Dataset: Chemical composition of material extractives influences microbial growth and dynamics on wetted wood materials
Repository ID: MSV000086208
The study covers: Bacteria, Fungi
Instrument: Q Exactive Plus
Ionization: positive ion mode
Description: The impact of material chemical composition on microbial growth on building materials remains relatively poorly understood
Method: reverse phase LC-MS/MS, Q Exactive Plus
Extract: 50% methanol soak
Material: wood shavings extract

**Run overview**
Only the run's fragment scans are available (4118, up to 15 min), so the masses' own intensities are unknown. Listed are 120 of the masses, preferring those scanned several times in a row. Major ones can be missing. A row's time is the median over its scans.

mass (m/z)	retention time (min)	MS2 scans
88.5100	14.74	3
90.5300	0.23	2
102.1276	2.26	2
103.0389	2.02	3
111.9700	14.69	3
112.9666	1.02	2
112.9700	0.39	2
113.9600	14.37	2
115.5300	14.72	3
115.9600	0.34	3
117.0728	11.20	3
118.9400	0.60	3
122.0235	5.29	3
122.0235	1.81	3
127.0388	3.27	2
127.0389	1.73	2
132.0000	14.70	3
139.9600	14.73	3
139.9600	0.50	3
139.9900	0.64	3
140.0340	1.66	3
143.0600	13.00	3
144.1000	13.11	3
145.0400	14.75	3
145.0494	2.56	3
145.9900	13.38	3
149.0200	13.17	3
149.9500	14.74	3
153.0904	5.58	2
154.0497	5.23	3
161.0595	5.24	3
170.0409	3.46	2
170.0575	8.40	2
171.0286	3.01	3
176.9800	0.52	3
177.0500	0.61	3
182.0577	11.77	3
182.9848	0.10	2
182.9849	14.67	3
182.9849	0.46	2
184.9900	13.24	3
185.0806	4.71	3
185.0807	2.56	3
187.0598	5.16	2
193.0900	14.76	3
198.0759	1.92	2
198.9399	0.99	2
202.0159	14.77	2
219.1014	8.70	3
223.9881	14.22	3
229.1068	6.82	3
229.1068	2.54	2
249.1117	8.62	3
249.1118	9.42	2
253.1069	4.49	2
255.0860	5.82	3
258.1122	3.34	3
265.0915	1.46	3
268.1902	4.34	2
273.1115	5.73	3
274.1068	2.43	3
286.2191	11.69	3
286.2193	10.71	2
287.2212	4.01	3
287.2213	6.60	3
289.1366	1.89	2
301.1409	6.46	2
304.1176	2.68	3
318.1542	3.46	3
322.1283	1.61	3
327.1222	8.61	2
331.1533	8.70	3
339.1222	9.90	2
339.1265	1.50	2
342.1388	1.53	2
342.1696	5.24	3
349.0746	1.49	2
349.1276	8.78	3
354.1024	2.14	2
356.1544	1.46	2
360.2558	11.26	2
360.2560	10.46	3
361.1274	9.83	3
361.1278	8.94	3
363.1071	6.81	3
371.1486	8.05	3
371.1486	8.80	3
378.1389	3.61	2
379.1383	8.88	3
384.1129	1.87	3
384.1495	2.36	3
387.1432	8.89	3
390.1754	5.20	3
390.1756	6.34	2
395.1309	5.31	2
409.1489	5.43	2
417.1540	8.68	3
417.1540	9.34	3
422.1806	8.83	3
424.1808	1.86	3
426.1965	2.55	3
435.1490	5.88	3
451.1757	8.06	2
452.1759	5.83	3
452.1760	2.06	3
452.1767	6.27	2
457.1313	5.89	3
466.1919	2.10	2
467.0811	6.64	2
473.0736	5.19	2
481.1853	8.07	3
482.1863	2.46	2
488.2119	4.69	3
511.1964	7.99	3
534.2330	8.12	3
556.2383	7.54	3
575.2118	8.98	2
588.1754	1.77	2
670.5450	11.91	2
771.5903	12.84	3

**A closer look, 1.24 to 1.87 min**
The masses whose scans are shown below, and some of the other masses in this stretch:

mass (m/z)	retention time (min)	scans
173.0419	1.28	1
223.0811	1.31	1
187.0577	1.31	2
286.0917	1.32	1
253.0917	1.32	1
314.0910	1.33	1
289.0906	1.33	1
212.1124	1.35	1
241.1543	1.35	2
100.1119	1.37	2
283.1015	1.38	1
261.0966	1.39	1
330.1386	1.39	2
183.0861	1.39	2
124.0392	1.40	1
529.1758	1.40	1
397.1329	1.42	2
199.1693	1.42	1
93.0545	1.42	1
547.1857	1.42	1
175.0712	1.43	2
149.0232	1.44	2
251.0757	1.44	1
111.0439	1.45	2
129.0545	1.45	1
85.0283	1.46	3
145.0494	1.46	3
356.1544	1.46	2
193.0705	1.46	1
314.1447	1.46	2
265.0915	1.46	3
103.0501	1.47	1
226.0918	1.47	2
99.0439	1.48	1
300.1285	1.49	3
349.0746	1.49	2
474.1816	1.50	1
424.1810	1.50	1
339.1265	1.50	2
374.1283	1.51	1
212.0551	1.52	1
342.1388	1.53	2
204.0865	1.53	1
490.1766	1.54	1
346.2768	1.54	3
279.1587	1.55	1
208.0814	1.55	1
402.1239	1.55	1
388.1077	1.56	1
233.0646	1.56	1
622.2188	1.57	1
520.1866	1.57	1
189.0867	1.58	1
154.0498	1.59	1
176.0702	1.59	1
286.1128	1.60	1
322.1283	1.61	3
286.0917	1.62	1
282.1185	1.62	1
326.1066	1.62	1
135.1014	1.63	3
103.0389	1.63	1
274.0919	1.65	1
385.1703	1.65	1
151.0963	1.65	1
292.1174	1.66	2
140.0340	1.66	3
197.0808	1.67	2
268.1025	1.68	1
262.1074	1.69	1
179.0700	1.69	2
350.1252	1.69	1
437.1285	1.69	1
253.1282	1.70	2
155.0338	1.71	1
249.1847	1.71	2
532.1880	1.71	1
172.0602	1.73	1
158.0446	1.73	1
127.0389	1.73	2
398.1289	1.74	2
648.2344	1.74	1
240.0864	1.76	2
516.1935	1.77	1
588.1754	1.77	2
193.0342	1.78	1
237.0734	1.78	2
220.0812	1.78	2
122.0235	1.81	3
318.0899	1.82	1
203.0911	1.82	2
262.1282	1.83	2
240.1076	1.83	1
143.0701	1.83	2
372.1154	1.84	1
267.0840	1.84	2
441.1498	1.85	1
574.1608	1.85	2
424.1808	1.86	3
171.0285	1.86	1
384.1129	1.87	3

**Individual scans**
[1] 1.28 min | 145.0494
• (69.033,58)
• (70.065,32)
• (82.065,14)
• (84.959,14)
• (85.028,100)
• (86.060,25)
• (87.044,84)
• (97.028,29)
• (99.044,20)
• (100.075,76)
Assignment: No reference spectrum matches. Formula: undetermined. Mass differences fit CH2O2 to 99.044, C2H4O2 to 85.028. By mass alone: 99.044 C5H7O2+, 97.028 C5H5O2+, 87.044 C4H7O2+, 85.028 C4H5O2+, 82.065 C5H8N+, 69.033 C4H5O+.

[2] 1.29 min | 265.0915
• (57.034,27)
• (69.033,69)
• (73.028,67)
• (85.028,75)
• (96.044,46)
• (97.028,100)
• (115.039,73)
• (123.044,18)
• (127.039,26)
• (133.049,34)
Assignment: Composition C10H17O8+; not identified further. Estimated probability 1.00.
Annotated peaks:
133.049 C5H9O4+ loss of C5H8O4
127.039 C6H7O3+ loss of C4H10O5
123.044 C7H7O2+
115.039 C5H7O3+ loss of C5H10O5
97.028 C5H5O2+ loss of C5H12O6
85.028 C4H5O2+ loss of C6H12O6
73.028 C3H5O2+ loss of C7H12O6
69.033 C4H5O+ loss of C6H12O7
57.034 C3H5O+

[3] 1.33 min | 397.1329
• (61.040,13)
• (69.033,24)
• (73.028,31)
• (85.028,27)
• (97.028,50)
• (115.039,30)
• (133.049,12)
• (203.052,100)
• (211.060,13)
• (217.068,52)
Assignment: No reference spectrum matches. Formula: undetermined. Mass differences fit C12H20O10 to 73.028. By mass alone: 133.049 C5H9O4+, 115.039 C5H7O3+, 97.028 C5H5O2+, 85.028 C4H5O2+, 73.028 C3H5O2+, 69.033 C4H5O+.

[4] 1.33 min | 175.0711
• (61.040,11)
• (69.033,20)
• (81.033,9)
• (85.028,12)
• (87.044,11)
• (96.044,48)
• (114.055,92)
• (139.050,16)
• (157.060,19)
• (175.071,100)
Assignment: Composition C6H11N2O4+; not identified further. Estimated probability 1.00.
Annotated peaks:
175.071 C6H11N2O4+ precursor
157.060 C6H9N2O3+ loss of H2O
139.050 C6H7N2O2+ loss of 2 H2O
114.055 C5H8NO2+ loss of CH3NO2
96.044 C5H6NO+ loss of CH5NO3
87.044 C4H7O2+ loss of C2H4N2O2
85.028 C4H5O2+ loss of C2H6N2O2
81.033 C5H5O+ loss of CH6N2O3
69.033 C4H5O+ loss of C2H6N2O3

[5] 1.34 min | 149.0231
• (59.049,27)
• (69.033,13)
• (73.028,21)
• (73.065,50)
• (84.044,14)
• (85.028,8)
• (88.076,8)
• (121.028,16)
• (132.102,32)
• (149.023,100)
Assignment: Best ion formula, uncertain: C8H5O3+.

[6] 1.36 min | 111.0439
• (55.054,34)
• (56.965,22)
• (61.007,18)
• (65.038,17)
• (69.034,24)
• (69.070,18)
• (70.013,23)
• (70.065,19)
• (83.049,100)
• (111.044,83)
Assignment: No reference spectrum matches. Formula: undetermined. Mass differences fit CO to 83.049, C2H2O to 69.034, CH2O2 to 65.038. By mass alone: 83.049 C5H7O+, 69.034 C4H5O+, 65.038 C5H5+, 55.054 C4H7+.

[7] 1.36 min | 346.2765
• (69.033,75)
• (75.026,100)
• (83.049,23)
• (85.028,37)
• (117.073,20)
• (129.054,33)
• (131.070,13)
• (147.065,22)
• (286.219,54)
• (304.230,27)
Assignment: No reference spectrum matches. Formula: undetermined. Mass differences fit C3H6 to 304.230. By mass alone: 131.070 C6H11O3+, 129.054 C6H9O3+, 85.028 C4H5O2+, 83.049 C5H7O+, 69.033 C4H5O+.

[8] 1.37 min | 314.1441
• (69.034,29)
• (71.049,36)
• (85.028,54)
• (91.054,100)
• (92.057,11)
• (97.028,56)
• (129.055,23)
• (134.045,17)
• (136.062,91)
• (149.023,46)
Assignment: Best ion formula, uncertain: C11H24NO9+. Another ion of the same compound would help confirm this. Estimated probability 0.73.
Annotated peaks:
149.023 C8H5O3+
134.045 C4H8NO4+ loss of C7H16O5
129.055 C6H9O3+
97.028 C5H5O2+
91.054 C7H7+
85.028 C4H5O2+
71.049 C4H7O+
69.034 C4H5O+

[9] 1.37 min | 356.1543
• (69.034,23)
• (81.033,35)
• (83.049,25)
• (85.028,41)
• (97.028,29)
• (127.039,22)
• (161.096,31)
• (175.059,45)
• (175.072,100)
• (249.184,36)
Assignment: Likely formula C13H22O10 ([M+NH4]+, ion C13H26NO10+). Estimated probability 0.94.
Annotated peaks:
175.059 C7H11O5+ loss of C6H15NO5
161.096 C11H13O+
127.039 C6H7O3+
97.028 C5H5O2+
85.028 C4H5O2+
83.049 C5H7O+
81.033 C5H5O+
69.034 C4H5O+

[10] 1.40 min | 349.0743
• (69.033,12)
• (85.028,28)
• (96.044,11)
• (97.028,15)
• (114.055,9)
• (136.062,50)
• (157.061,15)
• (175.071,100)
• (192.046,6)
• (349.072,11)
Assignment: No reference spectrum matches. Formula: undetermined. By mass alone: 157.061 C6H9N2O3+, 136.062 C5H6N5+, 114.055 C5H8NO2+, 97.028 C5H5O2+, 96.044 C5H6NO+, 85.028 C4H5O2+, 69.033 C4H5O+. Often a marker: 136.062 (protonated adenine); isomers are possible.

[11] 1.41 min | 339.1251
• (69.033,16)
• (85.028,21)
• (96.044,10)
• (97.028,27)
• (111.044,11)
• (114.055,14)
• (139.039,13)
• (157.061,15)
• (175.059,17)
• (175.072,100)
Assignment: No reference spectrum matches. Formula: undetermined. By mass alone: 139.039 C7H7O3+, 114.055 C5H8NO2+, 111.044 C6H7O2+, 97.028 C5H5O2+, 96.044 C5H6NO+, 85.028 C4H5O2+, 69.033 C4H5O+.

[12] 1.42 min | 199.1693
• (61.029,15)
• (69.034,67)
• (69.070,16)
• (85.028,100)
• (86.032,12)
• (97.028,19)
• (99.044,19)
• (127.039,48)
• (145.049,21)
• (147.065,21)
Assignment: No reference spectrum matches. Formula: undetermined. By mass alone: 99.044 C5H7O2+, 85.028 C4H5O2+, 69.070 C5H9+, 69.034 C4H5O+, 61.029 C2H5O2+.

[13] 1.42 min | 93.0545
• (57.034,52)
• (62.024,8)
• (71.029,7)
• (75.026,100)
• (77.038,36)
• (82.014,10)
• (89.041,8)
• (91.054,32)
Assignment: Composition C3H9O3+; not identified further. Much of the strong signal is not assigned to this ion.

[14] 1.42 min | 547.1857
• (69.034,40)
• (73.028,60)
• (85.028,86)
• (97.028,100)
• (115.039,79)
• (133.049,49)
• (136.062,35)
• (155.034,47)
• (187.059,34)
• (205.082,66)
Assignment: Best ion formula, uncertain: C20H35O17+. Estimated probability 0.81. Class: Organooxygen compounds.
Annotated peaks:
187.059 C8H11O5+
155.034 C7H7O4+
133.049 C5H9O4+
115.039 C5H7O3+
97.028 C5H5O2+
85.028 C4H5O2+
73.028 C3H5O2+
69.034 C4H5O+
Chance of each structure for C20H34O17 [M+H]+:
arabinotetraose, OCC1OC(OCC2OC(OCC3OC(OCC4OC(O)C(O)C4O)C(O)C3O)C(O)C2O)C(O)C1O 0.10
OCC1OC(OCC2OC(OCC3OC(O)C(O)C3O)C(O)C2OC2OC(CO)C(O)C2O)C(O)C1O 0.07
something else 0.83

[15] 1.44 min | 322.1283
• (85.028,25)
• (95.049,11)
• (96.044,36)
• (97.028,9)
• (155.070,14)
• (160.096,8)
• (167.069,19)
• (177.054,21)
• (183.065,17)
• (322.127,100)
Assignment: Composition C16H20NO6+; not identified further. Estimated probability 0.99.
Annotated peaks:
322.127 C16H20NO6+ precursor
183.065 C9H11O4+ loss of C7H9NO2
177.054 C10H9O3+ loss of C6H11NO3
167.069 C9H11O3+ loss of C7H9NO3
160.096 C7H14NO3+ loss of C9H6O3
155.070 C8H11O3+ loss of C8H9NO3
97.028 C5H5O2+
96.044 C5H6NO+
95.049 C6H7O+
85.028 C4H5O2+

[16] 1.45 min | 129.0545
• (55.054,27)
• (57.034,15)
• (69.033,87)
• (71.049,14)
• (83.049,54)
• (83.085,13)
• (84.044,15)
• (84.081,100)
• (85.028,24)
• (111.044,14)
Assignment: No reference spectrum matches. Formula: undetermined. Mass differences fit H2O to 111.044, CH2O2 to 83.049, C2H4O2 to 69.033, C2H2O3 to 55.054. By mass alone: 111.044 C6H7O2+, 85.028 C4H5O2+, 84.044 C4H6NO+, 83.049 C5H7O+, 71.049 C4H7O+, 69.033 C4H5O+, 57.034 C3H5O+, 55.054 C4H7+.

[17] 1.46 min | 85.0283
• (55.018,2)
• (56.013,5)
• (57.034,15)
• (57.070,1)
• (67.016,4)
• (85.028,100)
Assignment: Composition C4H5O2+; not identified further. Possibly formed in the source. Estimated probability 1.00.
Annotated peaks:
85.028 C4H5O2+ precursor
57.034 C3H5O+ loss of CO
55.018 C3H3O+ loss of CH2O

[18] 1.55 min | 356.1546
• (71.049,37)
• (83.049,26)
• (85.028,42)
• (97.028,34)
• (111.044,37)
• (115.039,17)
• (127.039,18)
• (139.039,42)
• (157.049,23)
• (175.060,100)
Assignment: Likely formula C13H22O10 ([M+NH4]+, ion C13H26NO10+). Estimated probability 0.99.
Annotated peaks:
175.060 C7H11O5+ loss of C6H15NO5
157.049 C7H9O4+
139.039 C7H7O3+
127.039 C6H7O3+
115.039 C5H7O3+
111.044 C6H7O2+
97.028 C5H5O2+
85.028 C4H5O2+
83.049 C5H7O+
71.049 C4H7O+

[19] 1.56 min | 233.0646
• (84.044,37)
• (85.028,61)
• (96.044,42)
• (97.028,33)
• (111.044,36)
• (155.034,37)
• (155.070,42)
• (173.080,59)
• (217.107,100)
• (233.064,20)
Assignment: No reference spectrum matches. Formula: undetermined. By mass alone: 155.070 C8H11O3+, 155.034 C7H7O4+, 111.044 C6H7O2+, 97.028 C5H5O2+, 96.044 C5H6NO+, 85.028 C4H5O2+, 84.044 C4H6NO+. Often a marker: 84.044 (glutamate or glutamine fragment); isomers are possible.

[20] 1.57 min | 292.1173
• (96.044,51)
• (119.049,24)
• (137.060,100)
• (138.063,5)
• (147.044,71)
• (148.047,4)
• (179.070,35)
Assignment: Best ion formula, uncertain: C15H18NO5+. Estimated probability 0.57.
Annotated peaks:
179.070 C10H11O3+ loss of C5H7NO2
147.044 C9H7O2+ loss of C6H11NO3
137.060 C8H9O2+ loss of C7H9NO3
119.049 C8H7O+ loss of C7H11NO4
96.044 C5H6NO+ loss of C10H12O4

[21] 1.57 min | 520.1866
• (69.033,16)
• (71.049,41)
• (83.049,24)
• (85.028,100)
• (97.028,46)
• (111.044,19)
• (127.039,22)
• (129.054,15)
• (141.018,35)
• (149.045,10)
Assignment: Tentatively beta-Fabatriose, CC1OC(OC2C(OC3C(O)OC(C(=O)O)C(O)C3O)OC(CO)C(O)C2O)C(O)C(O)C1O or a related isomer (C18H30O16, [M+NH4]+). Estimated probability 0.50. Class: Organooxygen compounds.
Annotated peaks:
149.045 C5H9O5+
141.018 C6H5O4+
129.054 C6H9O3+
127.039 C6H7O3+
111.044 C6H7O2+
97.028 C5H5O2+
85.028 C4H5O2+
83.049 C5H7O+
71.049 C4H7O+
69.033 C4H5O+

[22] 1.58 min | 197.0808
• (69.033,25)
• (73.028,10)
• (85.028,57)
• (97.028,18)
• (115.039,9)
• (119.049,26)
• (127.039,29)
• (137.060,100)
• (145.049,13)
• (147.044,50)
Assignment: Ion C10H13O4+; neutral C10H12O4, RDBE 5; structure open.
Annotated peaks:
147.044 C9H7O2+
145.049 C6H9O4+ loss of C4H4
137.060 C8H9O2+ loss of C2H4O2
127.039 C6H7O3+ loss of C4H6O
119.049 C8H7O+ loss of C2H6O3
115.039 C5H7O3+ loss of C5H6O
97.028 C5H5O2+ loss of C5H8O2
85.028 C4H5O2+ loss of C6H8O2
73.028 C3H5O2+ loss of C7H8O2
69.033 C4H5O+ loss of C6H8O3

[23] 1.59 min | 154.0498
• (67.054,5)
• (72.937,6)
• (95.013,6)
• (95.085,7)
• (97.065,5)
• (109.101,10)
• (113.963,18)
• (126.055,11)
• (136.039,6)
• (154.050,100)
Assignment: Likely formula C7H7NO3 ([M+H]+, ion C7H8NO3+).

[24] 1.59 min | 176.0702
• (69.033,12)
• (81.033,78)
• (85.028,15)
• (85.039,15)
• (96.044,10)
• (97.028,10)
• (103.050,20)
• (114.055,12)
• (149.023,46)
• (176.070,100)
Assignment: Likely formula C10H9NO2 ([M+H]+, ion C10H10NO2+). Estimated probability 0.88.
Annotated peaks:
176.070 C10H10NO2+ precursor
97.028 C5H5O2+ loss of C5H5N
96.044 C5H6NO+ loss of C5H4O
85.028 C4H5O2+ loss of C6H5N
81.033 C5H5O+ loss of C5H5NO
69.033 C4H5O+ loss of C6H5NO

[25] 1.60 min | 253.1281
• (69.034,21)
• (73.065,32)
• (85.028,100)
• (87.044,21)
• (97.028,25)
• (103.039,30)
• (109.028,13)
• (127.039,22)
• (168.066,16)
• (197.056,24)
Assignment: Likely formula C10H20O7 ([M+H]+, ion C10H21O7+). Estimated probability 0.94.
Annotated peaks:
127.039 C6H7O3+
109.028 C6H5O2+
103.039 C4H7O3+ loss of C6H14O4
97.028 C5H5O2+
87.044 C4H7O2+ loss of C6H14O5
85.028 C4H5O2+
73.065 C4H9O+ loss of C6H12O6
69.034 C4H5O+

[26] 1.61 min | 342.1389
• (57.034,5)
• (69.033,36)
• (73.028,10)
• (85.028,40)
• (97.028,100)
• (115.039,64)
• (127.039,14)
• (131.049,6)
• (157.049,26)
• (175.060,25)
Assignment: Likely formula C12H20O10 ([M+NH4]+, ion C12H24NO10+). Estimated probability 0.99. Class: Organooxygen compounds.
Annotated peaks:
175.060 C7H11O5+ loss of C5H13NO5
157.049 C7H9O4+
131.049 C9H7O+
127.039 C6H7O3+
115.039 C5H7O3+
97.028 C5H5O2+
85.028 C4H5O2+
73.028 C3H5O2+
69.033 C4H5O+
57.034 C3H5O+

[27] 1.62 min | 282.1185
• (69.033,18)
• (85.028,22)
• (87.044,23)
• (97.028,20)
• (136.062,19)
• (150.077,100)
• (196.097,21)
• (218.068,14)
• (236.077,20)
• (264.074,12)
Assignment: Best ion formula, uncertain: C11H16N5O4+. A better scan would help confirm this. Estimated probability 0.77.
Annotated peaks:
236.077 C9H10N5O3+ loss of C2H6O
218.068 C9H8N5O2+
150.077 C6H8N5+ loss of C5H8O4
136.062 C5H6N5+ loss of C6H10O4
97.028 C5H5O2+ loss of C6H11N5O2
87.044 C4H7O2+ loss of C7H9N5O2
85.028 C4H5O2+ loss of C7H11N5O2
69.033 C4H5O+

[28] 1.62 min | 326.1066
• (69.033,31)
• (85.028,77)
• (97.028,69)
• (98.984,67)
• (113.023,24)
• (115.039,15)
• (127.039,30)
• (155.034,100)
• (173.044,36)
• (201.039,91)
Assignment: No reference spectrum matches. Formula: undetermined. By mass alone: 173.044 C7H9O5+, 155.034 C7H7O4+, 127.039 C6H7O3+, 115.039 C5H7O3+, 113.023 C5H5O3+, 97.028 C5H5O2+, 85.028 C4H5O2+, 69.033 C4H5O+.

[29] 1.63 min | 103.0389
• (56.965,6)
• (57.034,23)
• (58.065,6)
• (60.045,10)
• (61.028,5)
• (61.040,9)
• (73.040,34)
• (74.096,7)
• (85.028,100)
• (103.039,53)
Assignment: Likely formula C4H6O3 ([M+H]+, ion C4H7O3+). Estimated probability 0.95.
Annotated peaks:
103.039 C4H7O3+ precursor
85.028 C4H5O2+ loss of H2O
61.028 C2H5O2+ loss of C2H2O
57.034 C3H5O+ loss of CH2O2
Chance of each structure for C4H6O3 [M+H]+:
Acetoacetic acid, CC(=O)CC(=O)O 0.29
T-HCA, O=C(O)C=CCO 0.08
something else 0.63

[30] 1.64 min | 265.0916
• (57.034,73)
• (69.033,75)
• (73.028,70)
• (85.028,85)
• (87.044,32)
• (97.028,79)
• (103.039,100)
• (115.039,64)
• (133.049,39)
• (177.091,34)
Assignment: Composition C10H17O8+; not identified further. Estimated probability 0.99.
Annotated peaks:
133.049 C5H9O4+ loss of C5H8O4
115.039 C5H7O3+ loss of C5H10O5
103.039 C4H7O3+ loss of C6H10O5
97.028 C5H5O2+ loss of C5H12O6
87.044 C4H7O2+ loss of C6H10O6
85.028 C4H5O2+ loss of C6H12O6
73.028 C3H5O2+ loss of C7H12O6
69.033 C4H5O+ loss of C6H12O7
57.034 C3H5O+

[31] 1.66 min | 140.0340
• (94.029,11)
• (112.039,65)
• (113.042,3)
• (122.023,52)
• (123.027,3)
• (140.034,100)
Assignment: Composition C6H6NO3+; not identified further. Estimated probability 1.00.
Annotated peaks:
140.034 C6H6NO3+ precursor
122.023 C6H4NO2+ loss of H2O
112.039 C5H6NO2+ loss of CO
94.029 C5H4NO+ loss of CH2O2

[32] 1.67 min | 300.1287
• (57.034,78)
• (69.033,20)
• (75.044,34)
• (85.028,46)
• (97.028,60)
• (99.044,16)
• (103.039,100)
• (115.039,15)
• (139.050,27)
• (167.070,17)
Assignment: Likely formula C10H18O9 ([M+NH4]+, ion C10H22NO9+). Estimated probability 0.94.
Annotated peaks:
167.070 C9H11O3+
115.039 C5H7O3+
103.039 C4H7O3+ loss of C6H15NO6
99.044 C5H7O2+
97.028 C5H5O2+
85.028 C4H5O2+
75.044 C3H7O2+
69.033 C4H5O+
57.034 C3H5O+

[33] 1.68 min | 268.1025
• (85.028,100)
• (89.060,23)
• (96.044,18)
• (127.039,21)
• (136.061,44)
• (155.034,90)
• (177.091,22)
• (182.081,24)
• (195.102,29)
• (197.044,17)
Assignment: Best ion formula, uncertain: C9H18NO8+. Estimated probability 0.63.
Annotated peaks:
197.044 C9H9O5+
155.034 C7H7O4+
127.039 C6H7O3+
96.044 C5H6NO+
89.060 C4H9O2+ loss of C5H9NO6
85.028 C4H5O2+ loss of C5H13NO6

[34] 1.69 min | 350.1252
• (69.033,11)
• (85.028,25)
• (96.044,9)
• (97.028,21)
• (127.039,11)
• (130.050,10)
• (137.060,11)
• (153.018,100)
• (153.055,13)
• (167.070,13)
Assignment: Best ion formula, uncertain: C17H20NO7+. Estimated probability 0.64.
Annotated peaks:
167.070 C9H11O3+ loss of C8H9NO4
153.055 C8H9O3+ loss of C9H11NO4
153.018 C7H5O4+ loss of C10H15NO3
137.060 C8H9O2+
130.050 C5H8NO3+
127.039 C6H7O3+
97.028 C5H5O2+
96.044 C5H6NO+
85.028 C4H5O2+
69.033 C4H5O+

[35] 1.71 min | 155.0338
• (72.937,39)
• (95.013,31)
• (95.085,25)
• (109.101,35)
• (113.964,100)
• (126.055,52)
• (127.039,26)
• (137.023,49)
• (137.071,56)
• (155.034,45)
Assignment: Best ion formula, uncertain: C7H7O4+. Possibly formed in the source.

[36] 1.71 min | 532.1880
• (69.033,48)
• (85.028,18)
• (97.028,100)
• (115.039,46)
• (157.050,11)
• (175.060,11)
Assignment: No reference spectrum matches. Ranked ion formulas (unconfirmed): C19H34NO16+ 0.22. By mass alone: 157.050 C7H9O4+, 115.039 C5H7O3+, 97.028 C5H5O2+, 85.028 C4H5O2+, 69.033 C4H5O+.

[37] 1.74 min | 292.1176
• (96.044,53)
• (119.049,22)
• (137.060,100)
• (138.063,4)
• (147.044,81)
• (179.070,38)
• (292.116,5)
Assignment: Best ion formula, uncertain: C15H18NO5+. Estimated probability 0.57.
Annotated peaks:
292.116 C15H18NO5+ precursor
179.070 C10H11O3+ loss of C5H7NO2
147.044 C9H7O2+ loss of C6H11NO3
137.060 C8H9O2+ loss of C7H9NO3
119.049 C8H7O+ loss of C7H11NO4
96.044 C5H6NO+ loss of C10H12O4

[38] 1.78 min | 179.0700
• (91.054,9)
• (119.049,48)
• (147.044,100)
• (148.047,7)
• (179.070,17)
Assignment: Composition C10H11O3+; not identified further. Estimated probability 1.00. Class: Cinnamic acids and derivatives.
Annotated peaks:
179.070 C10H11O3+ precursor
147.044 C9H7O2+ loss of CH4O
119.049 C8H7O+ loss of C2H4O2
91.054 C7H7+ loss of C3H4O3

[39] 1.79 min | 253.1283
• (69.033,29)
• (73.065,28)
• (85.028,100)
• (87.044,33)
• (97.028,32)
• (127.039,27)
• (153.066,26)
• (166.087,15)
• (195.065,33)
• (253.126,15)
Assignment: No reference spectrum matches. Formula: undetermined. Mass differences fit C6H12O6 to 73.065. By mass alone: 153.066 C7H9N2O2+, 87.044 C4H7O2+, 73.065 C4H9O+.

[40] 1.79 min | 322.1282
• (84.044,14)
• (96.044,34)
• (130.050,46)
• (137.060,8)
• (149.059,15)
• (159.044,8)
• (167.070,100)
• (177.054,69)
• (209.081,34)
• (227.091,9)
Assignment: Composition C16H20NO6+; not identified further. Estimated probability 0.93.
Annotated peaks:
227.091 C11H15O5+ loss of C5H5NO
209.081 C11H13O4+ loss of C5H7NO2
177.054 C10H9O3+ loss of C6H11NO3
167.070 C9H11O3+ loss of C7H9NO3
159.044 C10H7O2+ loss of C6H13NO4
149.059 C9H9O2+ loss of C7H11NO4
137.060 C8H9O2+ loss of C8H11NO4
130.050 C5H8NO3+ loss of C11H12O3
96.044 C5H6NO+
84.044 C4H6NO+

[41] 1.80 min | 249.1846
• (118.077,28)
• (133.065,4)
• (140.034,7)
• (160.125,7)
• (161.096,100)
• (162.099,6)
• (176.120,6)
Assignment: Composition C16H25O2+; not identified further. Possibly formed in the source. Estimated probability 0.98.
Annotated peaks:
161.096 C11H13O+ loss of C5H12O
133.065 C9H9O+ loss of C7H16O
118.077 C9H10+•

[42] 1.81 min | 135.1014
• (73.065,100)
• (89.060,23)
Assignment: Composition C6H15O3+; not identified further. Estimated probability 1.00. Class: Organooxygen compounds.
Annotated peaks:
89.060 C4H9O2+ loss of C2H6O
73.065 C4H9O+ loss of C2H6O2

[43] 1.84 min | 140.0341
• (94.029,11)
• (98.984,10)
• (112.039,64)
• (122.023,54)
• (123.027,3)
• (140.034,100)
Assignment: Composition C6H6NO3+; not identified further. Estimated probability 1.00.
Annotated peaks:
140.034 C6H6NO3+ precursor
122.023 C6H4NO2+ loss of H2O
112.039 C5H6NO2+ loss of CO
94.029 C5H4NO+ loss of CH2O2

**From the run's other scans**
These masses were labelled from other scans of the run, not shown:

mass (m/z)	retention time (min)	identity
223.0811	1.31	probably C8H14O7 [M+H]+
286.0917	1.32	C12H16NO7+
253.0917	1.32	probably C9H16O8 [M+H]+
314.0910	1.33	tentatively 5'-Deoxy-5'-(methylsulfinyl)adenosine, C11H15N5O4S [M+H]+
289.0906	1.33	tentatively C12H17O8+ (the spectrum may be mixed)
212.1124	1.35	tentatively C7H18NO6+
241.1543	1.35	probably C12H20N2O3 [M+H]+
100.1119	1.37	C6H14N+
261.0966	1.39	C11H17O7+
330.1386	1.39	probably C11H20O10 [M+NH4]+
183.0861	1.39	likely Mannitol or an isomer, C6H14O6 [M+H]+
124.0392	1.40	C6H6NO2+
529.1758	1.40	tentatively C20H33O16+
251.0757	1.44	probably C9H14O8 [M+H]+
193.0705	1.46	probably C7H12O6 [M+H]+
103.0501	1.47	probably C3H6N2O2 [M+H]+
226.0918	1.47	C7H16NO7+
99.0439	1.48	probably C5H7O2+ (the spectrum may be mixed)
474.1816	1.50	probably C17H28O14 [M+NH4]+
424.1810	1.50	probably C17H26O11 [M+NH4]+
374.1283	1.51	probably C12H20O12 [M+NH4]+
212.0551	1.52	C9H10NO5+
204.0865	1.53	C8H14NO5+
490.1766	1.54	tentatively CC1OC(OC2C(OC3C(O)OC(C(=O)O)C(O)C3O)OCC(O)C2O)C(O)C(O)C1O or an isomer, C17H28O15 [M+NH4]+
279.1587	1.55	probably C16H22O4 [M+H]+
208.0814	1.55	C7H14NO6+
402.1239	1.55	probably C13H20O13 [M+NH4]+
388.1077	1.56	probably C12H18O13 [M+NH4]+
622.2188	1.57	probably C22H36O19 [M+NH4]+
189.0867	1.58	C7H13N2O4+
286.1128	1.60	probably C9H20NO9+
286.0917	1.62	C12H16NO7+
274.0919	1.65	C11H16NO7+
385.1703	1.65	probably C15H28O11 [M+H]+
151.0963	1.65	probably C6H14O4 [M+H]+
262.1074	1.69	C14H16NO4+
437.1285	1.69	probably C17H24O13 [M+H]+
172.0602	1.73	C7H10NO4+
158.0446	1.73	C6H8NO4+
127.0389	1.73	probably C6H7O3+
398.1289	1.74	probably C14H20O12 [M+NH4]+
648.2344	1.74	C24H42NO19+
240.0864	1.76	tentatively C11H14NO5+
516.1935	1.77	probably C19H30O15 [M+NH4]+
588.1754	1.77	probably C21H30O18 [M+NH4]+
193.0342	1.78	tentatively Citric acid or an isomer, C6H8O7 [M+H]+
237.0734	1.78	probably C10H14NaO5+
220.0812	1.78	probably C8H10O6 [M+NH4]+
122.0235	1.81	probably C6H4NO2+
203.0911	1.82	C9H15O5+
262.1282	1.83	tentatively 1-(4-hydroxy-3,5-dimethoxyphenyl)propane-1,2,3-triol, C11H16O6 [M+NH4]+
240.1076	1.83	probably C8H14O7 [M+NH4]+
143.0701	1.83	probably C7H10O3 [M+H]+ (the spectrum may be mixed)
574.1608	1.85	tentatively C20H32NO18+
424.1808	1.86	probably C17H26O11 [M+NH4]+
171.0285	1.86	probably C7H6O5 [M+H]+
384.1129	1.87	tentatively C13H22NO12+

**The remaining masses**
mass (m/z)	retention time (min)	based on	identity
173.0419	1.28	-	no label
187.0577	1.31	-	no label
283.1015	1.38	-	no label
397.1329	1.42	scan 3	no label
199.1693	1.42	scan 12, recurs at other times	no label (perhaps background, or a peak's tail)
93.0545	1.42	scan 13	probably C3H9O3+ (the spectrum may be mixed)
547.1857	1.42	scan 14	tentatively C20H35O17+
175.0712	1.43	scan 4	C6H11N2O4+
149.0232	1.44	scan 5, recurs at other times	tentatively C8H5O3+ (perhaps background, or a peak's tail)
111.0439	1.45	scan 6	no label
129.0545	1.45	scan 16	no label
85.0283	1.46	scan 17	C4H5O2+
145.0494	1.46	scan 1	no label
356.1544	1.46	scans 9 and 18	probably C13H22O10 [M+NH4]+
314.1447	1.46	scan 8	tentatively C11H24NO9+
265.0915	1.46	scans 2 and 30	C10H17O8+
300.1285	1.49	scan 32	probably C10H18O9 [M+NH4]+
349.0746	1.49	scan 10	no label
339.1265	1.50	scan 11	no label
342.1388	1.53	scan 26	probably C12H20O10 [M+NH4]+
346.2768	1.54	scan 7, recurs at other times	no label (perhaps background, or a peak's tail)
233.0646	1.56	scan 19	no label
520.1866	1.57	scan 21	tentatively beta-Fabatriose or an isomer, C18H30O16 [M+NH4]+
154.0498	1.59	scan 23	probably C7H7NO3 [M+H]+
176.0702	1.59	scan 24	probably C10H9NO2 [M+H]+
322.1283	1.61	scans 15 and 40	C16H20NO6+
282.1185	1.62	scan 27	tentatively C11H16N5O4+
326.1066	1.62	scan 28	no label
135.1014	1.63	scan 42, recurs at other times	C6H15O3+ (perhaps background, or a peak's tail)
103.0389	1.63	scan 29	probably C4H6O3 [M+H]+
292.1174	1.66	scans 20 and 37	tentatively C15H18NO5+
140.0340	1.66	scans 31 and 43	C6H6NO3+
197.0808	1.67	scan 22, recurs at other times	C10H13O4+ (perhaps background, or a peak's tail)
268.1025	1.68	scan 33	tentatively C9H18NO8+
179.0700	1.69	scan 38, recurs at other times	C10H11O3+ (perhaps background, or a peak's tail)
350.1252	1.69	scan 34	tentatively C17H20NO7+
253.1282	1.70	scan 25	probably C10H20O7 [M+H]+
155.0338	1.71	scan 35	tentatively C7H7O4+
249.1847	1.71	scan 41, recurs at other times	C16H25O2+ (perhaps background, or a peak's tail)
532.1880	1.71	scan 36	no label
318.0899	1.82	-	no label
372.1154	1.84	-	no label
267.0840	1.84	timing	probably [M+Na]+ of the molecule that gives 262.1282 (C11H16O6)
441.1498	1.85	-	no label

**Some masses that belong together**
- At 1.83 min, 2 masses probably come from one molecule, tentatively 1-(4-hydroxy-3,5-dimethoxyphenyl)propane-1,2,3-triol (C11H16O6): 262.1282 [M+NH4]+ and 267.0840 [M+Na]+.